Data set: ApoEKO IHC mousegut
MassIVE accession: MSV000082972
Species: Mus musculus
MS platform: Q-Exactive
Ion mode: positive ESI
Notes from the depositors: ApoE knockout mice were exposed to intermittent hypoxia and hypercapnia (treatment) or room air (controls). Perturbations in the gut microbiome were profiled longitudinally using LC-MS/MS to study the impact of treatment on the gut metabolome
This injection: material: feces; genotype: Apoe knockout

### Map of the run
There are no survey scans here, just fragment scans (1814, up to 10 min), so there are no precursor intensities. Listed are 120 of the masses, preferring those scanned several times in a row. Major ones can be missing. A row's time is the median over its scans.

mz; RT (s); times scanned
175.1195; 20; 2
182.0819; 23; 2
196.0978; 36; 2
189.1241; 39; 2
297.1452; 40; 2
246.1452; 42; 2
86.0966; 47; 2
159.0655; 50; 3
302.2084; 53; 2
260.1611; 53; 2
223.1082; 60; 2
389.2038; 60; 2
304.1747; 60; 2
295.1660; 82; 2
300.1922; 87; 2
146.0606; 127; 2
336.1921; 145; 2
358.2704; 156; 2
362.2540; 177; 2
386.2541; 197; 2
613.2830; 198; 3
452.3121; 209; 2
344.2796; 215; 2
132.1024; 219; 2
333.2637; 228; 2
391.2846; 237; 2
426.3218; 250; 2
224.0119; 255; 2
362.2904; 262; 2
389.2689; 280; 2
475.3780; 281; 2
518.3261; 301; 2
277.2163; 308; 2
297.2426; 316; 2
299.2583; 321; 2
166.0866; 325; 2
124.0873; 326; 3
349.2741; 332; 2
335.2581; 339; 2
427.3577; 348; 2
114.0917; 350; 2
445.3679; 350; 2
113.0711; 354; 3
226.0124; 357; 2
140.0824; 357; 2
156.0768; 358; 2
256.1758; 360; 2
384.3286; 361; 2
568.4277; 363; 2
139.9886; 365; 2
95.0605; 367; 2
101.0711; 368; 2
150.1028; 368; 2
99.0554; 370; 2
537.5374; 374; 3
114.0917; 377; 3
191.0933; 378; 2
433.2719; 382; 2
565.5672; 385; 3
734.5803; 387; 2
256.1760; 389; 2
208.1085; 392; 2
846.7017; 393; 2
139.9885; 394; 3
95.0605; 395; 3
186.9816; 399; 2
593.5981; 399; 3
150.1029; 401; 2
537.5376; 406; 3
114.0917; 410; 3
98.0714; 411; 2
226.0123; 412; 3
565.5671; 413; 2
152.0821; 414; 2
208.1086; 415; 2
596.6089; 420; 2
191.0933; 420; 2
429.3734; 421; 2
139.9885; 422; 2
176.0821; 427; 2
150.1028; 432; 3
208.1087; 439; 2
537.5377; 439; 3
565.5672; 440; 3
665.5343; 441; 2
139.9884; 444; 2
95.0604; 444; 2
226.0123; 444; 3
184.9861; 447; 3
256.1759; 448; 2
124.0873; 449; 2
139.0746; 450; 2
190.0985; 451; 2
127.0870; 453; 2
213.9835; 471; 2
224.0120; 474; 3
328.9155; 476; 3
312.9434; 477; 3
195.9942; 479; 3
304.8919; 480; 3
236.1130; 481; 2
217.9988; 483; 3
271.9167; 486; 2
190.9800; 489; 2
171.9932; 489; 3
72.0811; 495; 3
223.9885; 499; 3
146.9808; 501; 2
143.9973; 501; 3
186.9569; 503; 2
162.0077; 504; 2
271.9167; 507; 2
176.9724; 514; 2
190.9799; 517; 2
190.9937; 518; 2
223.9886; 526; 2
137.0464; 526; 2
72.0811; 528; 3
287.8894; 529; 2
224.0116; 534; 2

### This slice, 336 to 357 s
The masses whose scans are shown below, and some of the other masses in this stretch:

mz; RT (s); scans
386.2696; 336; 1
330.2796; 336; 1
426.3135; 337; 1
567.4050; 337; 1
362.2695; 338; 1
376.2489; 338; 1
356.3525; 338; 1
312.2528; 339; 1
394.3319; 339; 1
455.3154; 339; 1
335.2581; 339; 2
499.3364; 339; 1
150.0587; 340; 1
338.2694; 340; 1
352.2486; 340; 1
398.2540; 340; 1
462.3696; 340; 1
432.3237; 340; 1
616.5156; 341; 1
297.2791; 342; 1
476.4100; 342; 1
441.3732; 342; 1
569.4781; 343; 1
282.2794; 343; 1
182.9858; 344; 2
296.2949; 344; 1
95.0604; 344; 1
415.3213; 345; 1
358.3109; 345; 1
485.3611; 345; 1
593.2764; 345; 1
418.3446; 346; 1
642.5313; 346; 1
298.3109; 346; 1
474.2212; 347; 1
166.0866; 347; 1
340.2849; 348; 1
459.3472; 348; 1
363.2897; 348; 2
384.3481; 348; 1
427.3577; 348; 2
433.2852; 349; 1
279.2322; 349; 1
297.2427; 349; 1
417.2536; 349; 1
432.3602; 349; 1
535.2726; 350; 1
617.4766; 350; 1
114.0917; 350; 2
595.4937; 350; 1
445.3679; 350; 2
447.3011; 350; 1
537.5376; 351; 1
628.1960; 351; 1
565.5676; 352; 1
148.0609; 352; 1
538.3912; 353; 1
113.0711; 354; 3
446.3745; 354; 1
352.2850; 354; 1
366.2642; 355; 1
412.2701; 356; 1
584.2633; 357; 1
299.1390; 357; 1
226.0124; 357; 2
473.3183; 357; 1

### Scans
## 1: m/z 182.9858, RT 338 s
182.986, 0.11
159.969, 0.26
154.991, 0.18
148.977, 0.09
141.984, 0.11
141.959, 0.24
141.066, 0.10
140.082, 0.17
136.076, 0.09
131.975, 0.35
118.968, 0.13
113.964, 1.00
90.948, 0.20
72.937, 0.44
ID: Reads as inorganic or metal-containing ion. Confidence 0.80.

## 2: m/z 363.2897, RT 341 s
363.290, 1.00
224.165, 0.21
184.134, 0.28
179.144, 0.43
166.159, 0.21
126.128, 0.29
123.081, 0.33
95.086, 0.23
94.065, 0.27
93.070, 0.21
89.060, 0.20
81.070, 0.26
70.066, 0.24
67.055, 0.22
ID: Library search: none. No formula scored well. Small ions: 126.128 C8H16N+, 123.081 C8H11O+, 95.086 C7H11+, 94.065 C6H8N+, 93.070 C7H9+, 89.060 C4H9O2+, 81.070 C6H9+, 70.066 C4H8N+, 67.055 C5H7+. Possible markers: 89.060 (polyethylene glycol unit), 70.066 (proline immonium).

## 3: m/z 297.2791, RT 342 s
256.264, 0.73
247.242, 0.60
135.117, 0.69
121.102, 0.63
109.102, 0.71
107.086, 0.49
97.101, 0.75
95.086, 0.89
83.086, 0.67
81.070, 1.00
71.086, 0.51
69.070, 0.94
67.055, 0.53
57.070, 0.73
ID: A weak lead: FA 18:1 methyl ester, C19H36O2, [M+H]+. Confidence 0.64.
Peak formulas, by exact mass: 247.242 C18H31+; 135.117 C10H15+; 121.102 C9H13+; 109.102 C8H13+; 107.086 C8H11+; 97.101 C7H13+; 95.086 C7H11+; 83.086 C6H11+; 81.070 C6H9+; 71.086 C5H11+; 69.070 C5H9+; 67.055 C5H7+; 57.070 C4H9+

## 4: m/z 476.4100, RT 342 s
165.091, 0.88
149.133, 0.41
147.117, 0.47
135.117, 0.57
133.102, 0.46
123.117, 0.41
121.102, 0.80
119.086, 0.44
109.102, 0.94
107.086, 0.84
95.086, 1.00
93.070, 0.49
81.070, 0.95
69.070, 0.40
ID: Ion C30H54NO3+, likely [M+NH4]+ of C30H50O3; structure open. Confidence 0.95.
Peak formulas, by exact mass: 165.091 C10H13O2+; 149.133 C11H17+; 147.117 C11H15+; 135.117 C10H15+; 133.102 C10H13+; 123.117 C9H15+; 121.102 C9H13+; 119.086 C9H11+; 109.102 C8H13+; 107.086 C8H11+; 95.086 C7H11+; 93.070 C7H9+; 81.070 C6H9+; 69.070 C5H9+

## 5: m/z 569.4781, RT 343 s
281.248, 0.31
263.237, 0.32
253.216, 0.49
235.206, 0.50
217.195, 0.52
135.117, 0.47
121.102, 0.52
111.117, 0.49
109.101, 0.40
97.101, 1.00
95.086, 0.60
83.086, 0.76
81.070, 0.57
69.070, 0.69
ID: Best ion formula, uncertain: C34H65O6+. Confidence 0.85.
Peak formulas, by exact mass: 281.248 C18H33O2+; 263.237 C18H31O+; 253.216 C16H29O2+; 235.206 C16H27O+; 217.195 C16H25+; 135.117 C10H15+; 121.102 C9H13+; 111.117 C8H15+; 109.101 C8H13+; 97.101 C7H13+; 95.086 C7H11+; 83.086 C6H11+; 81.070 C6H9+; 69.070 C5H9+

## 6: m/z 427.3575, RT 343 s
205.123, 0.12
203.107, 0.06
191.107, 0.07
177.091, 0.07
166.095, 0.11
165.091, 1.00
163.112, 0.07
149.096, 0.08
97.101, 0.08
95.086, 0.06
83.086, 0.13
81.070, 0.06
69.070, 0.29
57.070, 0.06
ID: The ion is C29H47O2+. Confidence 0.99. Class: Prenol lipids.
Peak formulas, by exact mass: 205.123 C13H17O2+; 203.107 C13H15O2+; 191.107 C12H15O2+; 177.091 C11H13O2+; 165.091 C10H13O2+; 163.112 C11H15O+; 149.096 C10H13O+; 97.101 C7H13+; 95.086 C7H11+; 83.086 C6H11+; 81.070 C6H9+; 69.070 C5H9+; 57.070 C4H9+

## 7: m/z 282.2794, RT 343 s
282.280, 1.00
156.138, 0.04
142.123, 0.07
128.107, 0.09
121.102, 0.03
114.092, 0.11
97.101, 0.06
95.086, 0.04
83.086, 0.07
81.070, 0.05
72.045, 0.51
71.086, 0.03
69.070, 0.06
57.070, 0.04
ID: A weak lead: FA 16:1 amide of dimethylamine, C18H35NO, [M+H]+. Confidence 0.60.
Peak formulas, by exact mass: 282.280 precursor; 156.138 C9H18NO+; 142.123 C8H16NO+; 128.107 C7H14NO+; 121.102 C9H13+; 114.092 C6H12NO+; 97.101 C7H13+; 95.086 C7H11+; 83.086 C6H11+; 81.070 C6H9+; 72.045 C3H6NO+; 71.086 C5H11+; 69.070 C5H9+; 57.070 C4H9+

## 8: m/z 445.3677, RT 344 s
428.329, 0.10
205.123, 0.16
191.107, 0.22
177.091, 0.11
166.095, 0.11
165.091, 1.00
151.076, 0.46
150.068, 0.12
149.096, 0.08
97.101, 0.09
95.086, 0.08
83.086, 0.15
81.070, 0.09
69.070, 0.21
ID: The ion is C29H49O3+. Confidence 0.92. Class: Prenol lipids. A better scan would help confirm this.
Peak formulas, by exact mass: 205.123 C13H17O2+; 191.107 C12H15O2+; 177.091 C11H13O2+; 165.091 C10H13O2+; 151.076 C9H11O2+; 150.068 C9H10O2+•; 149.096 C10H13O+; 97.101 C7H13+; 95.086 C7H11+; 83.086 C6H11+; 81.070 C6H9+; 69.070 C5H9+
Candidates for C29H48O3 [M+H]+, with the chance of each: Cc1c(C)c2c(c(C)c1O)CC(=O)C(C)(CCCC(C)CCCC(C)CCCC(C)C)O2, p=8%; Cc1c(C)c2c(c(C)c1O)CCC(C)(CCCC(C)CCCC(C)CCCC1(C)CO1)O2 (in silico), p=6%; Cc1c(C)c2c(c(C)c1O)CCC(C)(CCCC(C)CCCC(C)CCC1OC1(C)C)O2 (in silico), p=3%; none of these, p=83%

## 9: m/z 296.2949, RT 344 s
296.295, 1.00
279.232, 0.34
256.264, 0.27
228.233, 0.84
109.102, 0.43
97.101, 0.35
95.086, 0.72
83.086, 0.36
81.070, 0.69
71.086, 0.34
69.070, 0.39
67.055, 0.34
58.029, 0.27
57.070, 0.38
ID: Ion C19H38NO+, likely [M+H]+ of C19H37NO; structure open. Confidence 0.75.
Peak formulas, by exact mass: 296.295 precursor; 256.264 C16H34NO+; 228.233 C14H30NO+; 109.102 C8H13+; 97.101 C7H13+; 95.086 C7H11+; 83.086 C6H11+; 81.070 C6H9+; 71.086 C5H11+; 69.070 C5H9+; 67.055 C5H7+; 58.029 C2H4NO+; 57.070 C4H9+

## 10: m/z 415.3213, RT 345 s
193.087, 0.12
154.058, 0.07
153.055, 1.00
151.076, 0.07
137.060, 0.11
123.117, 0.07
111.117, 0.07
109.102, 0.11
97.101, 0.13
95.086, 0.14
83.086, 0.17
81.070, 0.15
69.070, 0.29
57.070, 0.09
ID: The ion is C27H43O3+. Confidence 0.99. Class: Prenol lipids.
Peak formulas, by exact mass: 193.087 C11H13O3+; 153.055 C8H9O3+; 151.076 C9H11O2+; 137.060 C8H9O2+; 123.117 C9H15+; 111.117 C8H15+; 109.102 C8H13+; 97.101 C7H13+; 95.086 C7H11+; 83.086 C6H11+; 81.070 C6H9+; 69.070 C5H9+; 57.070 C4H9+

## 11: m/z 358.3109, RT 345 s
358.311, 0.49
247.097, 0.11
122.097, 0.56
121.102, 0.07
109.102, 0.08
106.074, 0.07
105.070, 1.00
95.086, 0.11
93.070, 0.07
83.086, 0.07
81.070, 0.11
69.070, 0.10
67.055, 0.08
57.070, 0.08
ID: Ion C24H40NO+, likely [M+H]+ of C24H39NO; structure open. Confidence 0.88.
Peak formulas, by exact mass: 358.311 precursor; 122.097 C8H12N+; 121.102 C9H13+; 109.102 C8H13+; 105.070 C8H9+; 95.086 C7H11+; 93.070 C7H9+; 83.086 C6H11+; 81.070 C6H9+; 69.070 C5H9+; 67.055 C5H7+; 57.070 C4H9+

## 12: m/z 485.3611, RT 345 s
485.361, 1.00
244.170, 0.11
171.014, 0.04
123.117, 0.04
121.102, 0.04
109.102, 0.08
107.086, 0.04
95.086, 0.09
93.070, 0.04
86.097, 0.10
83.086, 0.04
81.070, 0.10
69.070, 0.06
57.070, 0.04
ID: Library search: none. No formula scored well. Small ions: 123.117 C9H15+, 121.102 C9H13+, 109.102 C8H13+, 107.086 C8H11+, 95.086 C7H11+, 93.070 C7H9+, 86.097 C5H12N+, 83.086 C6H11+, 81.070 C6H9+, 69.070 C5H9+, 57.070 C4H9+. Possible markers: 86.097 (leucine or isoleucine immonium).

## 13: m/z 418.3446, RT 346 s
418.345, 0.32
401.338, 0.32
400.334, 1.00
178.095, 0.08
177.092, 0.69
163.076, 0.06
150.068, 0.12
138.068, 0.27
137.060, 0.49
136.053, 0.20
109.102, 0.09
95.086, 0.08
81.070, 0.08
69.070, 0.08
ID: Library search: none. Tentative formulas, best first: C23H49NO3P+ 0.21; C25H44N3O2+ 0.11. Losses from the precursor: H2O to 400.334. Small ions: 137.060 C8H9O2+, 109.102 C8H13+, 95.086 C7H11+, 81.070 C6H9+, 69.070 C5H9+.

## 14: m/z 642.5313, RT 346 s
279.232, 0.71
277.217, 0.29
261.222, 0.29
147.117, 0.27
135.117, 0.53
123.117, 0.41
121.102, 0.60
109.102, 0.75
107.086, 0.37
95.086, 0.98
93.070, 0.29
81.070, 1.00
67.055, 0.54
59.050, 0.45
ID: Best ion formula, uncertain: C37H72NO7+. Confidence 0.52.
Peak formulas, by exact mass: 279.232 C18H31O2+; 277.217 C18H29O2+; 261.222 C18H29O+; 147.117 C11H15+; 135.117 C10H15+; 123.117 C9H15+; 121.102 C9H13+; 109.102 C8H13+; 107.086 C8H11+; 95.086 C7H11+; 93.070 C7H9+; 81.070 C6H9+; 67.055 C5H7+; 59.050 C3H7O+

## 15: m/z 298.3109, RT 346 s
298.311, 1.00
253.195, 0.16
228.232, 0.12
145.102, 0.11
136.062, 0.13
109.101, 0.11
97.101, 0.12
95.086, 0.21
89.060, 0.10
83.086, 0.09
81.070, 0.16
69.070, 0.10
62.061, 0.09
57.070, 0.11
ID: Best ion formula, uncertain: C19H40NO+. Confidence 0.69.
Peak formulas, by exact mass: 298.311 precursor; 228.232 C14H30NO+; 109.101 C8H13+; 97.101 C7H13+; 95.086 C7H11+; 83.086 C6H11+; 81.070 C6H9+; 69.070 C5H9+; 62.061 C2H8NO+; 57.070 C4H9+

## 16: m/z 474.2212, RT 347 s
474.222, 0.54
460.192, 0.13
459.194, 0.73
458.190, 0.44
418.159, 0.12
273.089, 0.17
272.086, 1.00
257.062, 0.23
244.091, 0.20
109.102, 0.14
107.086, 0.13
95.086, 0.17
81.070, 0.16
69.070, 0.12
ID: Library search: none. No formula scored well. Losses from the precursor: C4H8 to 418.159. Small ions: 109.102 C8H13+, 107.086 C8H11+, 95.086 C7H11+, 81.070 C6H9+, 69.070 C5H9+.

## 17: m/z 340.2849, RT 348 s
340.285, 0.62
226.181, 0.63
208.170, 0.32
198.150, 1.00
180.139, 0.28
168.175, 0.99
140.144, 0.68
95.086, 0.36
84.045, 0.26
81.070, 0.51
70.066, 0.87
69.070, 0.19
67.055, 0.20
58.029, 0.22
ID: The ion is C20H38NO3+. Confidence 0.99.
Peak formulas, by exact mass: 340.285 precursor; 226.181 C13H24NO2+; 208.170 C13H22NO+; 198.150 C11H20NO2+; 180.139 C11H18NO+; 168.175 C11H22N+; 140.144 C9H18N+; 95.086 C7H11+; 84.045 C4H6NO+; 81.070 C6H9+; 70.066 C4H8N+; 69.070 C5H9+; 67.055 C5H7+; 58.029 C2H4NO+

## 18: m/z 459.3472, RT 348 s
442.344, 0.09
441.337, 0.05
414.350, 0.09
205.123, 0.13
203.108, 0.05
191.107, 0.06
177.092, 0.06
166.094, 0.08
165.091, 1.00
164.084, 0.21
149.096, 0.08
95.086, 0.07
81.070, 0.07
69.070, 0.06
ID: The ion is C29H47O4+. Confidence 1.00. Class: Prenol lipids.
Peak formulas, by exact mass: 441.337 C29H45O3+; 205.123 C13H17O2+; 203.108 C13H15O2+; 191.107 C12H15O2+; 177.092 C11H13O2+; 165.091 C10H13O2+; 164.084 C10H12O2+•; 149.096 C10H13O+; 95.086 C7H11+; 81.070 C6H9+; 69.070 C5H9+

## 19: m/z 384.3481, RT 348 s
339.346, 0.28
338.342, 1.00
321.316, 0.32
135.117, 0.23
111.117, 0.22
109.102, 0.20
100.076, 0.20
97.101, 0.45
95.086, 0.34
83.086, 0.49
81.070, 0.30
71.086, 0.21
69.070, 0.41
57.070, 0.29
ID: Ion C23H46NO3+, likely [M+H]+ of C23H45NO3; structure open. Confidence 0.98.
Peak formulas, by exact mass: 338.342 C22H44NO+; 321.316 C22H41O+; 135.117 C10H15+; 111.117 C8H15+; 109.102 C8H13+; 100.076 C5H10NO+; 97.101 C7H13+; 95.086 C7H11+; 83.086 C6H11+; 81.070 C6H9+; 71.086 C5H11+; 69.070 C5H9+; 57.070 C4H9+

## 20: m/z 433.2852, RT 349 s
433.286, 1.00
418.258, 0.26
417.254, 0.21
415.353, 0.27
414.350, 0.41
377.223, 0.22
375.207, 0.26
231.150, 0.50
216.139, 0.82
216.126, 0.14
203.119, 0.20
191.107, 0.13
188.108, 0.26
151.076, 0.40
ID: Tentatively CCOc1ccc2c(c1)C(C)=CC(C)(C)N2c1cc(OCC)cc2c1NC(C)(C)C=C2C (C28H36N2O2, [M+H]+). A better scan would help confirm this. Confidence 0.66.
Peak formulas, by exact mass: 433.286 precursor; 417.254 C27H33N2O2+; 377.223 C24H29N2O2+; 375.207 C24H27N2O2+; 231.150 C14H19N2O+; 216.139 C14H18NO+; 216.126 C13H16N2O+•; 203.119 C12H15N2O+; 191.107 C12H15O2+; 188.108 C12H14NO+; 151.076 C9H11O2+
Candidates for C28H36N2O2 [M+H]+, with the chance of each: CCOc1ccc2c(c1)C(C)=CC(C)(C)N2c1cc(OCC)cc2c1NC(C)(C)C=C2C, p=66%; none of these, p=34%

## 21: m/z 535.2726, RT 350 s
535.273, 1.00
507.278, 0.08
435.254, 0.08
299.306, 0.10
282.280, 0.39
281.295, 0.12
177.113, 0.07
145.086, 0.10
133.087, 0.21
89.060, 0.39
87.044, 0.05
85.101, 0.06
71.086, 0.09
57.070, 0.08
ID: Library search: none. No formula scored well. Losses from the precursor: CO to 507.278. Small ions: 145.086 C7H13O3+, 133.087 C6H13O3+, 89.060 C4H9O2+, 87.044 C4H7O2+, 85.101 C6H13+, 71.086 C5H11+, 57.070 C4H9+. Possible markers: 133.087 (polyethylene glycol unit), 89.060 (polyethylene glycol unit).

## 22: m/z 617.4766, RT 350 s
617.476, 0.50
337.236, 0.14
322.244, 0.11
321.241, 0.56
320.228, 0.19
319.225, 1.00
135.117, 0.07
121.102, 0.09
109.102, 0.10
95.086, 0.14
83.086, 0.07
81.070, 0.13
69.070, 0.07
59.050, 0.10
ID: Best ion formula, uncertain: C36H66NaO6+.
Peak formulas, by exact mass: 617.476 precursor; 337.236 C18H34NaO4+; 321.241 C18H34NaO3+; 319.225 C18H32NaO3+; 135.117 C10H15+; 121.102 C9H13+; 109.102 C8H13+; 95.086 C7H11+; 83.086 C6H11+; 81.070 C6H9+; 69.070 C5H9+; 59.050 C3H7O+

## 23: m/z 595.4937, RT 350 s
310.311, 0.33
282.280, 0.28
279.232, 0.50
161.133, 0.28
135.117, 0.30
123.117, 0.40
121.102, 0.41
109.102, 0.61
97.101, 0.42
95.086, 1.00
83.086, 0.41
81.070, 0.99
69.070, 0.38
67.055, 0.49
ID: Best ion formula, uncertain: C36H67O6+.
Peak formulas, by exact mass: 279.232 C18H31O2+; 161.133 C12H17+; 135.117 C10H15+; 123.117 C9H15+; 121.102 C9H13+; 109.102 C8H13+; 97.101 C7H13+; 95.086 C7H11+; 83.086 C6H11+; 81.070 C6H9+; 69.070 C5H9+; 67.055 C5H7+

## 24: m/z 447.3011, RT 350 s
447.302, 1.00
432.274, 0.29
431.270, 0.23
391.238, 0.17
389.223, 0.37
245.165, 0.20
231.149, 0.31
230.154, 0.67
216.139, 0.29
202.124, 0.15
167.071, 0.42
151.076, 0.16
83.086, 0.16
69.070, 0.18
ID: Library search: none. No formula scored well. Losses from the precursor: C4H8 to 391.238. Small ions: 151.076 C9H11O2+, 83.086 C6H11+, 69.070 C5H9+.

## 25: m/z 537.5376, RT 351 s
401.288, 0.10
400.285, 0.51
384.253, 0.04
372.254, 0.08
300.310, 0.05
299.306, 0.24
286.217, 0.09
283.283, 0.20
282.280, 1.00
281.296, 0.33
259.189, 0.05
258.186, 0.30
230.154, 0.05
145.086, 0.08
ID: Best ion formula, uncertain: C34H69N2O2+. The call may need more than this one scan. Confidence 0.63.
Peak formulas, by exact mass: 299.306 C18H39N2O+; 282.280 C18H36NO+; 281.296 C18H37N2+
Candidates for C34H68N2O2 [M+H]+, with the chance of each: N-[2-(hexadecanoylamino)ethyl]hexadecanamide, CCCCCCCCCCCCCCCC(=O)NCCNC(=O)CCCCCCCCCCCCCCC, p=36%; none of these, p=64%

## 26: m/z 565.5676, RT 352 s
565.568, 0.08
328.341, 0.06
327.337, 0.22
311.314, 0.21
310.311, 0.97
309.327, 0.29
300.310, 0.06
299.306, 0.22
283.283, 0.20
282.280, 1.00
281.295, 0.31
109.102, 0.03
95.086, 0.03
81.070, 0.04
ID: [M+H]+ of C36H72N2O2; probably N-[2-(hexadecanoylamino)ethyl]octadecanamide, CCCCCCCCCCCCCCCCCC(=O)NCCNC(=O)CCCCCCCCCCCCCCC or a near isomer. Confidence 0.73. Class: Fatty Acyls.
Peak formulas, by exact mass: 565.568 precursor; 327.337 C20H43N2O+; 310.311 C20H40NO+; 309.327 C20H41N2+; 299.306 C18H39N2O+; 282.280 C18H36NO+; 281.295 C18H37N2+

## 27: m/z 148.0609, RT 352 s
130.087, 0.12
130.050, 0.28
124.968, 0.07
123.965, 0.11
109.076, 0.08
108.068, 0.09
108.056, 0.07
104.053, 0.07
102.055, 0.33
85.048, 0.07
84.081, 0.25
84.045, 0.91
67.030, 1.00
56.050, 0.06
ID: The ion is C5H10NO4+. Confidence 1.00.
Peak formulas, by exact mass: 130.050 C5H8NO3+; 102.055 C4H8NO2+; 84.045 C4H6NO+; 56.050 C3H6N+

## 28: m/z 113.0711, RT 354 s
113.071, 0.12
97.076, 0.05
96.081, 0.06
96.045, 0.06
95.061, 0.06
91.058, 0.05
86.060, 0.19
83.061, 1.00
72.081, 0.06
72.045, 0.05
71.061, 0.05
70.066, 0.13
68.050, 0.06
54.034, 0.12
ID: Ion C5H9N2O+, likely [M+H]+ of C5H8N2O; structure open. Confidence 0.75.
Peak formulas, by exact mass: 113.071 precursor; 96.045 C5H6NO+; 95.061 C5H7N2+; 86.060 C4H8NO+; 83.061 C4H7N2+; 72.045 C3H6NO+; 71.061 C3H7N2+; 70.066 C4H8N+; 68.050 C4H6N+; 54.034 C3H4N+

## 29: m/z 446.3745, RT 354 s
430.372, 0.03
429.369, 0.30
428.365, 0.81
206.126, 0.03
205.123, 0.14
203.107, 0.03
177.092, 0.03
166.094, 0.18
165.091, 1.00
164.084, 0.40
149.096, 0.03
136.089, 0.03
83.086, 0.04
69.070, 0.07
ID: C27H48N3O2+ fits the precursor's mass; [M+H]+ of C27H47N3O2. Structure not assigned.
Peak formulas, by exact mass: 428.365 C27H46N3O+; 205.123 C13H17O2+; 165.091 C10H13O2+; 164.084 C10H12O2+•; 83.086 C6H11+; 69.070 C5H9+

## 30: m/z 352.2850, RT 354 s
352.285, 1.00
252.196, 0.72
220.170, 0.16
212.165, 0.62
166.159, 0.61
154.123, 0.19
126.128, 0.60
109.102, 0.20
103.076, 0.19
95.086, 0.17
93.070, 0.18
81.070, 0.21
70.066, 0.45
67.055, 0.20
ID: The ion is C21H38NO3+. Confidence 0.98.
Peak formulas, by exact mass: 352.285 precursor; 252.196 C15H26NO2+; 220.170 C14H22NO+; 212.165 C12H22NO2+; 166.159 C11H20N+; 154.123 C9H16NO+; 126.128 C8H16N+; 109.102 C8H13+; 103.076 C5H11O2+; 95.086 C7H11+; 93.070 C7H9+; 81.070 C6H9+; 70.066 C4H8N+; 67.055 C5H7+

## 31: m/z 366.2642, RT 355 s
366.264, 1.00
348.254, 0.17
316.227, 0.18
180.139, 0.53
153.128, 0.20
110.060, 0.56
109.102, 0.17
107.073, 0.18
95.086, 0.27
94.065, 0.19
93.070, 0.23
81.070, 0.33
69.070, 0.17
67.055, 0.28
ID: The ion is C21H36NO4+. Confidence 1.00.
Peak formulas, by exact mass: 366.264 precursor; 348.254 C21H34NO3+; 316.227 C20H30NO2+; 180.139 C11H18NO+; 153.128 C10H17O+; 110.060 C6H8NO+; 109.102 C8H13+; 107.073 C7H9N+•; 95.086 C7H11+; 94.065 C6H8N+; 93.070 C7H9+; 81.070 C6H9+; 69.070 C5H9+; 67.055 C5H7+

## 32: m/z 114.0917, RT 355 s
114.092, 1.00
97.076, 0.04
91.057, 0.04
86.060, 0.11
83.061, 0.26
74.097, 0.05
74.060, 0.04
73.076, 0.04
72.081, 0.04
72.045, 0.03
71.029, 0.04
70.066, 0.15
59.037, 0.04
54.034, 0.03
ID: Ion C6H12NO+, likely [M+H]+ of C6H11NO; structure open. Confidence 0.75.
Peak formulas, by exact mass: 114.092 precursor; 86.060 C4H8NO+; 74.060 C3H8NO+; 72.081 C4H10N+; 72.045 C3H6NO+; 70.066 C4H8N+; 54.034 C3H4N+
Candidates for C6H11NO [M+H]+, with the chance of each: Caprolactam, OC1=NCCCCC1, p=48%; 3-iminohexan-2-one, CCCC(=N)C(C)=O, p=6%; none of these, p=46%

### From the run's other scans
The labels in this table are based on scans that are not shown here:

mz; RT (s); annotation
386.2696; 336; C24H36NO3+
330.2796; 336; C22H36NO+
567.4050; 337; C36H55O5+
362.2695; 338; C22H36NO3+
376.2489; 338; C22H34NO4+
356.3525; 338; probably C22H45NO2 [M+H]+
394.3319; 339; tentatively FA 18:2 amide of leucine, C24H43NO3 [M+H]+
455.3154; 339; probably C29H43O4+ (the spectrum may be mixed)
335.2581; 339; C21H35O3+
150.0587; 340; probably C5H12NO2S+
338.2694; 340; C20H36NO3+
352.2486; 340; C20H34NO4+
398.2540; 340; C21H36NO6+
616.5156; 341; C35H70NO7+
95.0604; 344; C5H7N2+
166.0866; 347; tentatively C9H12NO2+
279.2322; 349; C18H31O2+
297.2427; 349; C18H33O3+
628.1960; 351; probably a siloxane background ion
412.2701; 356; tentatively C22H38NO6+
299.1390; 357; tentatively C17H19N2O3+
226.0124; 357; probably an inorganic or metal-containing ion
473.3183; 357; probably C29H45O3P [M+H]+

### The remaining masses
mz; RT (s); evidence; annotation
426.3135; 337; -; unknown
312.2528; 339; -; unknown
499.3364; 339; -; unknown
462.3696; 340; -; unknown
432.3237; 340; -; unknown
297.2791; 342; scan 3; tentatively FA 18:1 methyl ester, C19H36O2 [M+H]+
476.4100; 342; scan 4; probably C30H50O3 [M+NH4]+
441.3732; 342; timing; probably [M+H-H2O]+ of the molecule that gives 476.4100 (C30H50O3)
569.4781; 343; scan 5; tentatively C34H65O6+
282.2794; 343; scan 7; tentatively FA 16:1 amide of dimethylamine, C18H35NO [M+H]+
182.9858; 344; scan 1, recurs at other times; probably an inorganic or metal-containing ion (perhaps background, or a peak's tail)
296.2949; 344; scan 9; probably C19H37NO [M+H]+
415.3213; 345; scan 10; C27H43O3+
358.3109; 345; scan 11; probably C24H39NO [M+H]+
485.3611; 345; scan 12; unknown
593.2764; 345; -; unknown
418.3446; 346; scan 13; unknown
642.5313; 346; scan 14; tentatively C37H72NO7+
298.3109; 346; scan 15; tentatively C19H40NO+
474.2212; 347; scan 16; unknown
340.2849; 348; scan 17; C20H38NO3+
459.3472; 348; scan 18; C29H47O4+
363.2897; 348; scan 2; unknown
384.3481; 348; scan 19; probably C23H45NO3 [M+H]+
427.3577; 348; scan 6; C29H47O2+
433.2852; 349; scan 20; tentatively CCOc1ccc2c(c1)C(C)=CC(C)(C)N2c1cc(OCC)cc2c1NC(C)(C)C=C2C, C28H36N2O2 [M+H]+, usually a lab contaminant
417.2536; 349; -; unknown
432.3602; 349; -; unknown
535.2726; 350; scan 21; unknown
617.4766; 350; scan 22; tentatively C36H66NaO6+
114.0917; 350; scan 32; probably C6H11NO [M+H]+
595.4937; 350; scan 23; tentatively C36H67O6+
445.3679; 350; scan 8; probably C29H49O3+
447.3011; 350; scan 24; unknown
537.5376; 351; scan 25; tentatively C34H69N2O2+
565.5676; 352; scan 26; likely N-[2-(hexadecanoylamino)ethyl]octadecanamide or an isomer, C36H72N2O2 [M+H]+, usually a lab contaminant
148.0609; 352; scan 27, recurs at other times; C5H10NO4+ (perhaps background, or a peak's tail)
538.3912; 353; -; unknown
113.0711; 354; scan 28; probably C5H8N2O [M+H]+
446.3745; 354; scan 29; probably C27H47N3O2 [M+H]+
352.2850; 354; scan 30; C21H38NO3+
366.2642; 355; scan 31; C21H36NO4+
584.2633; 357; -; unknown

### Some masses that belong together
- At 342 s, 2 masses probably come from one molecule, C30H50O3: 476.4100 [M+NH4]+ and 441.3732 [M+H-H2O]+.